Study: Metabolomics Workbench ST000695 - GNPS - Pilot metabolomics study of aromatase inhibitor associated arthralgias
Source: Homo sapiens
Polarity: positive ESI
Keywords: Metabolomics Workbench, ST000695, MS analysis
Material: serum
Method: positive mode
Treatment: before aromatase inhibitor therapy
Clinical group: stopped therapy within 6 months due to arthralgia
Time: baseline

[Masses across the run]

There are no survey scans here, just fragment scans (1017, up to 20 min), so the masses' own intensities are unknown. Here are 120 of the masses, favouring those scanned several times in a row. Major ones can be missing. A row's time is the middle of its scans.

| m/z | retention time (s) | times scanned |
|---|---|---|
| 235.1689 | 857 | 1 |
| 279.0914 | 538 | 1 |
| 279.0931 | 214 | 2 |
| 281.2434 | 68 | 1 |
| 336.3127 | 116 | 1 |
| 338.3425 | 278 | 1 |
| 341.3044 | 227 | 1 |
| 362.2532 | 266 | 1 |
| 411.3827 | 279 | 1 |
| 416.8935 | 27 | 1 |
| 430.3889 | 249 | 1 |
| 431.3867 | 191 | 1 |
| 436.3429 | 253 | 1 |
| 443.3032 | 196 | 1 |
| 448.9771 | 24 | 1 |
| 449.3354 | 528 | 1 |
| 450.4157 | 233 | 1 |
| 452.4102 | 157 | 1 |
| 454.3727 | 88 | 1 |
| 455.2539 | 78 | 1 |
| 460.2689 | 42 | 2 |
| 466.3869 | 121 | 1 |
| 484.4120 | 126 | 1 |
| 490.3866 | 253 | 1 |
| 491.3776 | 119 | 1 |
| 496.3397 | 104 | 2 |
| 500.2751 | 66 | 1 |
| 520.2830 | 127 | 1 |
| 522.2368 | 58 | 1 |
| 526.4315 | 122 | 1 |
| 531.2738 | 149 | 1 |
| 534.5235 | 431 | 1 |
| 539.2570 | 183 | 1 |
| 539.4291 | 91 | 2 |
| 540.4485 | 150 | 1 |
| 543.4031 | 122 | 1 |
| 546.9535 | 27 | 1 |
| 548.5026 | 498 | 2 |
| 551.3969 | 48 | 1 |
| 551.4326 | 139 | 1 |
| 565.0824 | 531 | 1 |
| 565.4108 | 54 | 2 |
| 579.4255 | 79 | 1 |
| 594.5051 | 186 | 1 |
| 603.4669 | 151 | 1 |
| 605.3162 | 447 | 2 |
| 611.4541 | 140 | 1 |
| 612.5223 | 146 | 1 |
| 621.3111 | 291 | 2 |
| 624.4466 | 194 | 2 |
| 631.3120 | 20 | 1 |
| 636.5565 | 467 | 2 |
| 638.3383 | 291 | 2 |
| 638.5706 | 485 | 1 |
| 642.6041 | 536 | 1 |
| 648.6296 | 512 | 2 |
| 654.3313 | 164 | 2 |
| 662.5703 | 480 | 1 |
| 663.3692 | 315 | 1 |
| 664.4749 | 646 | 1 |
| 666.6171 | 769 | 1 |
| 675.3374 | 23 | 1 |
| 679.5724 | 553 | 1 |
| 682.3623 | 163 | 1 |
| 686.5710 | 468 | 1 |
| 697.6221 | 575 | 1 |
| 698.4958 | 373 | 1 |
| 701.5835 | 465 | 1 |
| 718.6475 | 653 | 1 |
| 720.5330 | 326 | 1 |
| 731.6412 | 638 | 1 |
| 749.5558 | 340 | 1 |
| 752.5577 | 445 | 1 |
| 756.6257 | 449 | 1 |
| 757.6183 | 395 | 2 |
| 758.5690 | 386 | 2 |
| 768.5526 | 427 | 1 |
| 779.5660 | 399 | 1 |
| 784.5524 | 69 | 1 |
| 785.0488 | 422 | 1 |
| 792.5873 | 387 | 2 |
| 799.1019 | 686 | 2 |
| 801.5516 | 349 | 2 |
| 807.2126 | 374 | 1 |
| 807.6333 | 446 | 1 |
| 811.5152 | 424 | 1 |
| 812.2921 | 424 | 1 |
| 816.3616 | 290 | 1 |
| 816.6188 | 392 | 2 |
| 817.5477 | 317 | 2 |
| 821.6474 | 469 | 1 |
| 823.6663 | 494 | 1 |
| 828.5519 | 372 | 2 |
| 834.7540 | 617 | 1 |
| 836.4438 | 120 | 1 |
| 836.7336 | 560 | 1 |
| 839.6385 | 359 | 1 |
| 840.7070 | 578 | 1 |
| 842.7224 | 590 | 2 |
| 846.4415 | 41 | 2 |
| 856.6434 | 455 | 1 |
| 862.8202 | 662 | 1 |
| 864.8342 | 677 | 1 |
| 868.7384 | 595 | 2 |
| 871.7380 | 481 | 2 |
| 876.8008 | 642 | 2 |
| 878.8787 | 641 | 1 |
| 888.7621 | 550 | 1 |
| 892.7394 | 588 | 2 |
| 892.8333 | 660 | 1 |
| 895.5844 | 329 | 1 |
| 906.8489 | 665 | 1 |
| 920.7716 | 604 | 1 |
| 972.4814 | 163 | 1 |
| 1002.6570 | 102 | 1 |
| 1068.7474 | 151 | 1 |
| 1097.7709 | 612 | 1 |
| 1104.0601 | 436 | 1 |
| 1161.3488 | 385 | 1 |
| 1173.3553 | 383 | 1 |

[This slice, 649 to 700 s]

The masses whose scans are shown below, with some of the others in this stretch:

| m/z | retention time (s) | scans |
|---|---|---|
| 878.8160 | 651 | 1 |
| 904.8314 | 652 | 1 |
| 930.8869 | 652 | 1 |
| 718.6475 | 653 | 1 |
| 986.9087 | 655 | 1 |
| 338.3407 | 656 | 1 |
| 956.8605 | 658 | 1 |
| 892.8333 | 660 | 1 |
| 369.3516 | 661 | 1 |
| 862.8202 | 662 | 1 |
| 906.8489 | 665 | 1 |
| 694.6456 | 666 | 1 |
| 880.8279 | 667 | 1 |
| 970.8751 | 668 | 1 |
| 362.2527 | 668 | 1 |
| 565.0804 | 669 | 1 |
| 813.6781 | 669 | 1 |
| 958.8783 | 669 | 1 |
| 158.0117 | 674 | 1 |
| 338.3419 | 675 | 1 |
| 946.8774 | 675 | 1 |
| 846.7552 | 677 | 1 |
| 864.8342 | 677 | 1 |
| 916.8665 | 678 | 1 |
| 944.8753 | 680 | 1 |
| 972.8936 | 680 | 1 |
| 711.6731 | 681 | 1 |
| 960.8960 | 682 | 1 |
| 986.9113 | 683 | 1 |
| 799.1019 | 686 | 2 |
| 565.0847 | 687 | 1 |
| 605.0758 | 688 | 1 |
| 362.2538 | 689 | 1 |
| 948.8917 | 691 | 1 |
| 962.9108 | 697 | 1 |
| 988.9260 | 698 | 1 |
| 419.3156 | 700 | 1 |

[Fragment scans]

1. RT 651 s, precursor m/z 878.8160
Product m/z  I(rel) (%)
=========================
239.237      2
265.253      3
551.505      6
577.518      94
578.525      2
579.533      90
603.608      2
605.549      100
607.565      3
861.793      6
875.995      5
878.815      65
triacylglycerol; TG 52:1; C55H104O6; [M+NH4]+.
Assigned peaks: 878.815 = precursor; 861.793 = C55H105O6+ (loss of NH3); 605.549 = C39H73O4+; 579.533 = C37H71O4+; 577.518 = C37H69O4+; 551.505 = C35H67O4+

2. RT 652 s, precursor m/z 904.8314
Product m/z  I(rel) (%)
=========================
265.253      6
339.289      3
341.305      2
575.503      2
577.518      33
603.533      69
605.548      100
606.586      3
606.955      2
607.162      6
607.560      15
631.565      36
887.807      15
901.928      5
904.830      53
Lipid: TG 54:2 (C57H106O6, [M+NH4]+).
Assigned peaks: 904.830 = precursor; 887.807 = C57H107O6+ (loss of NH3); 631.565 = C41H75O4+; 605.548 = C39H73O4+; 603.533 = C39H71O4+; 577.518 = C37H69O4+; 265.253 = C18H33O+

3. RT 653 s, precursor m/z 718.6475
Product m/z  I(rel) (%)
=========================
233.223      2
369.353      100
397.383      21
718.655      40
Lipid: CE 22:4 (C49H80O2, [M+NH4]+).
Assigned peaks: 718.655 = precursor; 397.383 = C29H49+; 369.353 = C27H45+

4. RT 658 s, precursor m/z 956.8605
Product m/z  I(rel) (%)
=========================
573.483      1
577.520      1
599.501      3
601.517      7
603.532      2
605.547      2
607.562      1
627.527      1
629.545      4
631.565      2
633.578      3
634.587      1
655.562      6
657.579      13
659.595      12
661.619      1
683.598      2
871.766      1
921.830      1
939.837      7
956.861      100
triacylglycerol; TG 58:4; C61H110O6; [M+NH4]+.
Assigned peaks: 956.861 = precursor; 939.837 = C61H111O6+ (loss of NH3); 921.830 = C61H109O5+ (loss of H2O + NH3); 683.598 = C45H79O4+; 659.595 = C43H79O4+; 657.579 = C43H77O4+; 633.578 = C41H77O4+; 631.565 = C41H75O4+; 605.547 = C39H73O4+; 603.532 = C39H71O4+; 601.517 = C39H69O4+; 599.501 = C39H67O4+; 577.520 = C37H69O4+

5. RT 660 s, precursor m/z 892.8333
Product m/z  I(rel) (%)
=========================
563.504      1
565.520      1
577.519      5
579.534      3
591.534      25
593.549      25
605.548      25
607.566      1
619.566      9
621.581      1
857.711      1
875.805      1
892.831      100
triacylglycerol; TG 53:1; C56H106O6; [M+NH4]+.
Assigned peaks: 892.831 = precursor; 619.566 = C40H75O4+; 607.566 = C39H75O4+; 605.548 = C39H73O4+; 593.549 = C38H73O4+; 591.534 = C38H71O4+; 579.534 = C37H71O4+; 577.519 = C37H69O4+; 565.520 = C36H69O4+

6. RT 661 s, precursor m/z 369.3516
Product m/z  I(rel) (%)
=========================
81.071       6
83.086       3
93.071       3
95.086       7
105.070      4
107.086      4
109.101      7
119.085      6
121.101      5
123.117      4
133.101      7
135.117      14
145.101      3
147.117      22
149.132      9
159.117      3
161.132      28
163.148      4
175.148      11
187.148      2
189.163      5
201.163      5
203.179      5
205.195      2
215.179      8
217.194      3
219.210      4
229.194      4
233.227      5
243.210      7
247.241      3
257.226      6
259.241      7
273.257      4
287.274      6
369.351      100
The ion is C27H45+. Class: Steroids and steroid derivatives.
Assigned peaks: 369.351 = precursor; 287.274 = C21H35+ (loss of C6H10); 273.257 = C20H33+ (loss of C7H12); 259.241 = C19H31+; 257.226 = C19H29+; 247.241 = C18H31+; 243.210 = C18H27+; 233.227 = C17H29+; 229.194 = C17H25+; 219.210 = C16H27+; 217.194 = C16H25+; 215.179 = C16H23+; 205.195 = C15H25+; 203.179 = C15H23+; 201.163 = C15H21+; 189.163 = C14H21+; 187.148 = C14H19+; 175.148 = C13H19+; 163.148 = C12H19+; 161.132 = C12H17+; 159.117 = C12H15+; 149.132 = C11H17+; 147.117 = C11H15+; 145.101 = C11H13+; 135.117 = C10H15+; 133.101 = C10H13+; 123.117 = C9H15+; 121.101 = C9H13+; 119.085 = C9H11+; 109.101 = C8H13+; 107.086 = C8H11+; 105.070 = C8H9+; 95.086 = C7H11+; 93.071 = C7H9+; 83.086 = C6H11+

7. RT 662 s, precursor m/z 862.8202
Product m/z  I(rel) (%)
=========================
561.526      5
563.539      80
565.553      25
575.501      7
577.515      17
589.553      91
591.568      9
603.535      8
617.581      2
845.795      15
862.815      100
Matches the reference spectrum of TG O-52:2: C55H104O5, ion [M+NH4]+.
Assigned peaks: 862.815 = precursor; 845.795 = C55H105O5+ (loss of NH3); 589.553 = C39H73O3+; 563.539 = C37H71O3+; 561.526 = C37H69O3+

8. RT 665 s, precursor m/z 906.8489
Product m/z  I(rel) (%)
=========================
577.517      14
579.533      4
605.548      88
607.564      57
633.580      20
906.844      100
Level 3: TG 54:1 | C57H108O6 | [M+NH4]+.
Assigned peaks: 906.844 = precursor; 633.580 = C41H77O4+; 607.564 = C39H75O4+; 605.548 = C39H73O4+; 579.533 = C37H71O4+; 577.517 = C37H69O4+

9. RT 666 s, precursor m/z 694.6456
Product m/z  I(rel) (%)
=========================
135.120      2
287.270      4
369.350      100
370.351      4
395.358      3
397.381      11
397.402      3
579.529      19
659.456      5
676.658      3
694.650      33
Level 3: CE 20:2 | C47H80O2 | [M+NH4]+. Double-bond position and branching are not determined.
Assigned peaks: 694.650 = precursor; 397.381 = C29H49+; 369.350 = C27H45+

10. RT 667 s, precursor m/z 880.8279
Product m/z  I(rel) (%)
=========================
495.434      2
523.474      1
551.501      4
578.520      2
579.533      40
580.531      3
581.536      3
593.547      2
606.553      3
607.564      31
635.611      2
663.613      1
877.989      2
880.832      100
Lipid: TG 52:0 (C55H106O6, [M+NH4]+).
Assigned peaks: 880.832 = precursor; 607.564 = C39H75O4+; 593.547 = C38H73O4+; 580.531 = C36H70NO4+; 579.533 = C37H71O4+; 551.501 = C35H67O4+

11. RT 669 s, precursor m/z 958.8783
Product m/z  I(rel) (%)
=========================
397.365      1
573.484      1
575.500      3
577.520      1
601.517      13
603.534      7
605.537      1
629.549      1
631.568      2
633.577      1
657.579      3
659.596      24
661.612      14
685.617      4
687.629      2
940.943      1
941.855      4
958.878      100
Lipid: TG 58:3 (C61H112O6, [M+NH4]+).
Assigned peaks: 958.878 = precursor; 941.855 = C61H113O6+ (loss of NH3); 687.629 = C45H83O4+; 685.617 = C45H81O4+; 661.612 = C43H81O4+; 659.596 = C43H79O4+; 657.579 = C43H77O4+; 631.568 = C41H75O4+; 603.534 = C39H71O4+; 601.517 = C39H69O4+

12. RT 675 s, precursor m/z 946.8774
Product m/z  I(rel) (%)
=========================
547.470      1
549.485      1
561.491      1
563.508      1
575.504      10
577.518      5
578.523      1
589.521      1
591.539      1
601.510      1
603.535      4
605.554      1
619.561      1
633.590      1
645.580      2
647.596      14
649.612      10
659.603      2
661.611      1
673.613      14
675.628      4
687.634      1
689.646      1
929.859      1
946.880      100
[M+NH4]+ of TG 57:2, C60H112O6 (rule-based lipid annotation).
Assigned peaks: 946.880 = precursor; 689.646 = C45H85O4+; 675.628 = C44H83O4+; 673.613 = C44H81O4+; 661.611 = C43H81O4+; 649.612 = C42H81O4+; 647.596 = C42H79O4+; 645.580 = C42H77O4+; 605.554 = C39H73O4+; 603.535 = C39H71O4+; 589.521 = C38H69O4+; 577.518 = C37H69O4+; 575.504 = C37H67O4+; 549.485 = C35H65O4+

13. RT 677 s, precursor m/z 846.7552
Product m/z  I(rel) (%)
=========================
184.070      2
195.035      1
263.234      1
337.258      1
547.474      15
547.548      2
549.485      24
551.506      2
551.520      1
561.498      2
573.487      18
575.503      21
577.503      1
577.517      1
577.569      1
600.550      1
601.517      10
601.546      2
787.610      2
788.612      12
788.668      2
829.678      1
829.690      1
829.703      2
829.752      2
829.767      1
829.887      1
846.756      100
Lipid: TG 50:3 (C53H96O6, [M+NH4]+).
Assigned peaks: 846.756 = precursor; 601.517 = C39H69O4+; 577.517 = C37H69O4+; 575.503 = C37H67O4+; 573.487 = C37H65O4+; 551.506 = C35H67O4+; 549.485 = C35H65O4+; 547.474 = C35H63O4+; 337.258 = C17H37O6+

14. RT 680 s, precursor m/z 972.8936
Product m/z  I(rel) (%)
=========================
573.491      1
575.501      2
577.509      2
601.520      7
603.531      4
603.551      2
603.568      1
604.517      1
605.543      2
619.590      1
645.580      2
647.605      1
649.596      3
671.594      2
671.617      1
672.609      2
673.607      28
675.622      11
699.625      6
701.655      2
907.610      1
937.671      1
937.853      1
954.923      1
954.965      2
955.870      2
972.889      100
Level 3: TG 59:3 | C62H114O6 | [M+NH4]+.
Assigned peaks: 972.889 = precursor; 955.870 = C62H115O6+ (loss of NH3); 699.625 = C46H83O4+; 645.580 = C42H77O4+; 601.520 = C39H69O4+; 575.501 = C37H67O4+

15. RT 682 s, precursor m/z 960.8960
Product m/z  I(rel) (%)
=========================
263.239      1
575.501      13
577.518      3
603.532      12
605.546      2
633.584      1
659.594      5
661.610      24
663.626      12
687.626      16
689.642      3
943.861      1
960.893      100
Level 3: TG 58:2 | C61H114O6 | [M+NH4]+.
Assigned peaks: 960.893 = precursor; 689.642 = C45H85O4+; 687.626 = C45H83O4+; 663.626 = C43H83O4+; 661.610 = C43H81O4+; 603.532 = C39H71O4+; 577.518 = C37H69O4+; 575.501 = C37H67O4+

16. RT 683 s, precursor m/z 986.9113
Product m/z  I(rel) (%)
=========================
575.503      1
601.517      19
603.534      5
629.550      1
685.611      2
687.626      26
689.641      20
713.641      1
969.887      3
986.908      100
triacylglycerol; TG 60:3; C63H116O6; [M+NH4]+.
Assigned peaks: 986.908 = precursor; 969.887 = C63H117O6+ (loss of NH3); 713.641 = C47H85O4+; 689.641 = C45H85O4+; 687.626 = C45H83O4+; 685.611 = C45H81O4+; 603.534 = C39H71O4+; 601.517 = C39H69O4+; 575.503 = C37H67O4+

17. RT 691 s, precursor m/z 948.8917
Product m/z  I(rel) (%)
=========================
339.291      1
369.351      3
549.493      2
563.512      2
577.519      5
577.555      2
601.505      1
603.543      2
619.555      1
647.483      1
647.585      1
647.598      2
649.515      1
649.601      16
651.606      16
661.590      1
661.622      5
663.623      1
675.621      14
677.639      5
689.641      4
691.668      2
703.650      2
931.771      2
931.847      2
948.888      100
Formula only (level 4): ion C60H118NO6+; adduct uncertain.
Assigned peaks: 948.888 = precursor; 703.650 = C45H85NO4+•; 689.641 = C45H85O4+; 647.598 = C42H79O4+; 577.555 = C38H73O3+; 577.519 = C37H69O4+; 369.351 = C27H45+; 339.291 = C21H39O3+

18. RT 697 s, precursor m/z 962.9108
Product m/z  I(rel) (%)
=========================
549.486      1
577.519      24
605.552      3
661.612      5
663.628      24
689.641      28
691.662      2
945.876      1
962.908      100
[M+NH4]+ of TG 58:1, C61H116O6 (rule-based lipid annotation).
Assigned peaks: 962.908 = precursor; 691.662 = C45H87O4+; 689.641 = C45H85O4+; 663.628 = C43H83O4+; 661.612 = C43H81O4+; 605.552 = C39H73O4+; 577.519 = C37H69O4+; 549.486 = C35H65O4+

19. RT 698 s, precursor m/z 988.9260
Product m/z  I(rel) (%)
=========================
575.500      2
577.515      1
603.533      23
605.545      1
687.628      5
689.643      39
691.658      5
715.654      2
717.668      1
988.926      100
Lipid: TG 60:2 (C63H118O6, [M+NH4]+).
Assigned peaks: 988.926 = precursor; 691.658 = C45H87O4+; 689.643 = C45H85O4+; 687.628 = C45H83O4+; 603.533 = C39H71O4+; 575.500 = C37H67O4+

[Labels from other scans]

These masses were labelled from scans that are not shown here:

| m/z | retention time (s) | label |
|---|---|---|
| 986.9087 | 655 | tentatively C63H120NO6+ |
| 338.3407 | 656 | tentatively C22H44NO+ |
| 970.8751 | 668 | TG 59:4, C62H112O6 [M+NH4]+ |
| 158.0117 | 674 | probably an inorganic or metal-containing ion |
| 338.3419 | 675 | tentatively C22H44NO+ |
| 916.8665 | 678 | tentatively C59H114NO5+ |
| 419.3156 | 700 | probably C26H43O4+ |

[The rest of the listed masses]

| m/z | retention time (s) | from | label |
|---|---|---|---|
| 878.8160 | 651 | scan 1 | TG 52:1, C55H104O6 [M+NH4]+ |
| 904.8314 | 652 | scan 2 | TG 54:2, C57H106O6 [M+NH4]+ |
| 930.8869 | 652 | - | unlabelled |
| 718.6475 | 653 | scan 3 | CE 22:4, C49H80O2 [M+NH4]+ |
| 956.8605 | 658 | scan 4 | TG 58:4, C61H110O6 [M+NH4]+ |
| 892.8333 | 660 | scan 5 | TG 53:1, C56H106O6 [M+NH4]+ |
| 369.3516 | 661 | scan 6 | C27H45+ |
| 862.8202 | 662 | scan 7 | putatively TG O-52:2, C55H104O5 [M+NH4]+ |
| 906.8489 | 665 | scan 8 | TG 54:1, C57H108O6 [M+NH4]+ |
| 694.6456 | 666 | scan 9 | CE 20:2, C47H80O2 [M+NH4]+ |
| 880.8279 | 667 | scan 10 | TG 52:0, C55H106O6 [M+NH4]+ |
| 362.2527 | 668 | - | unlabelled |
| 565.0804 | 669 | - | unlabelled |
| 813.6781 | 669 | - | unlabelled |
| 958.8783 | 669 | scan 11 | TG 58:3, C61H112O6 [M+NH4]+ |
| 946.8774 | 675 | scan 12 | TG 57:2, C60H112O6 [M+NH4]+ |
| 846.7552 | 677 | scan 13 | TG 50:3, C53H96O6 [M+NH4]+ |
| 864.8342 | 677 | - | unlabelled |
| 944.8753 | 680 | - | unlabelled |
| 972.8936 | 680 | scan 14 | TG 59:3, C62H114O6 [M+NH4]+ |
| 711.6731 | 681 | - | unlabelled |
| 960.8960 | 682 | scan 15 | TG 58:2, C61H114O6 [M+NH4]+ |
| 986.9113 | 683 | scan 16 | TG 60:3, C63H116O6 [M+NH4]+ |
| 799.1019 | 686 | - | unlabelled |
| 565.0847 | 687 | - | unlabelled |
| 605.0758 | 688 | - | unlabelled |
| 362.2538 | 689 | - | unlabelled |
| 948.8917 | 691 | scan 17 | C60H118NO6+ |
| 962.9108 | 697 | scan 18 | TG 58:1, C61H116O6 [M+NH4]+ |
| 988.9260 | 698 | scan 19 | TG 60:2, C63H118O6 [M+NH4]+ |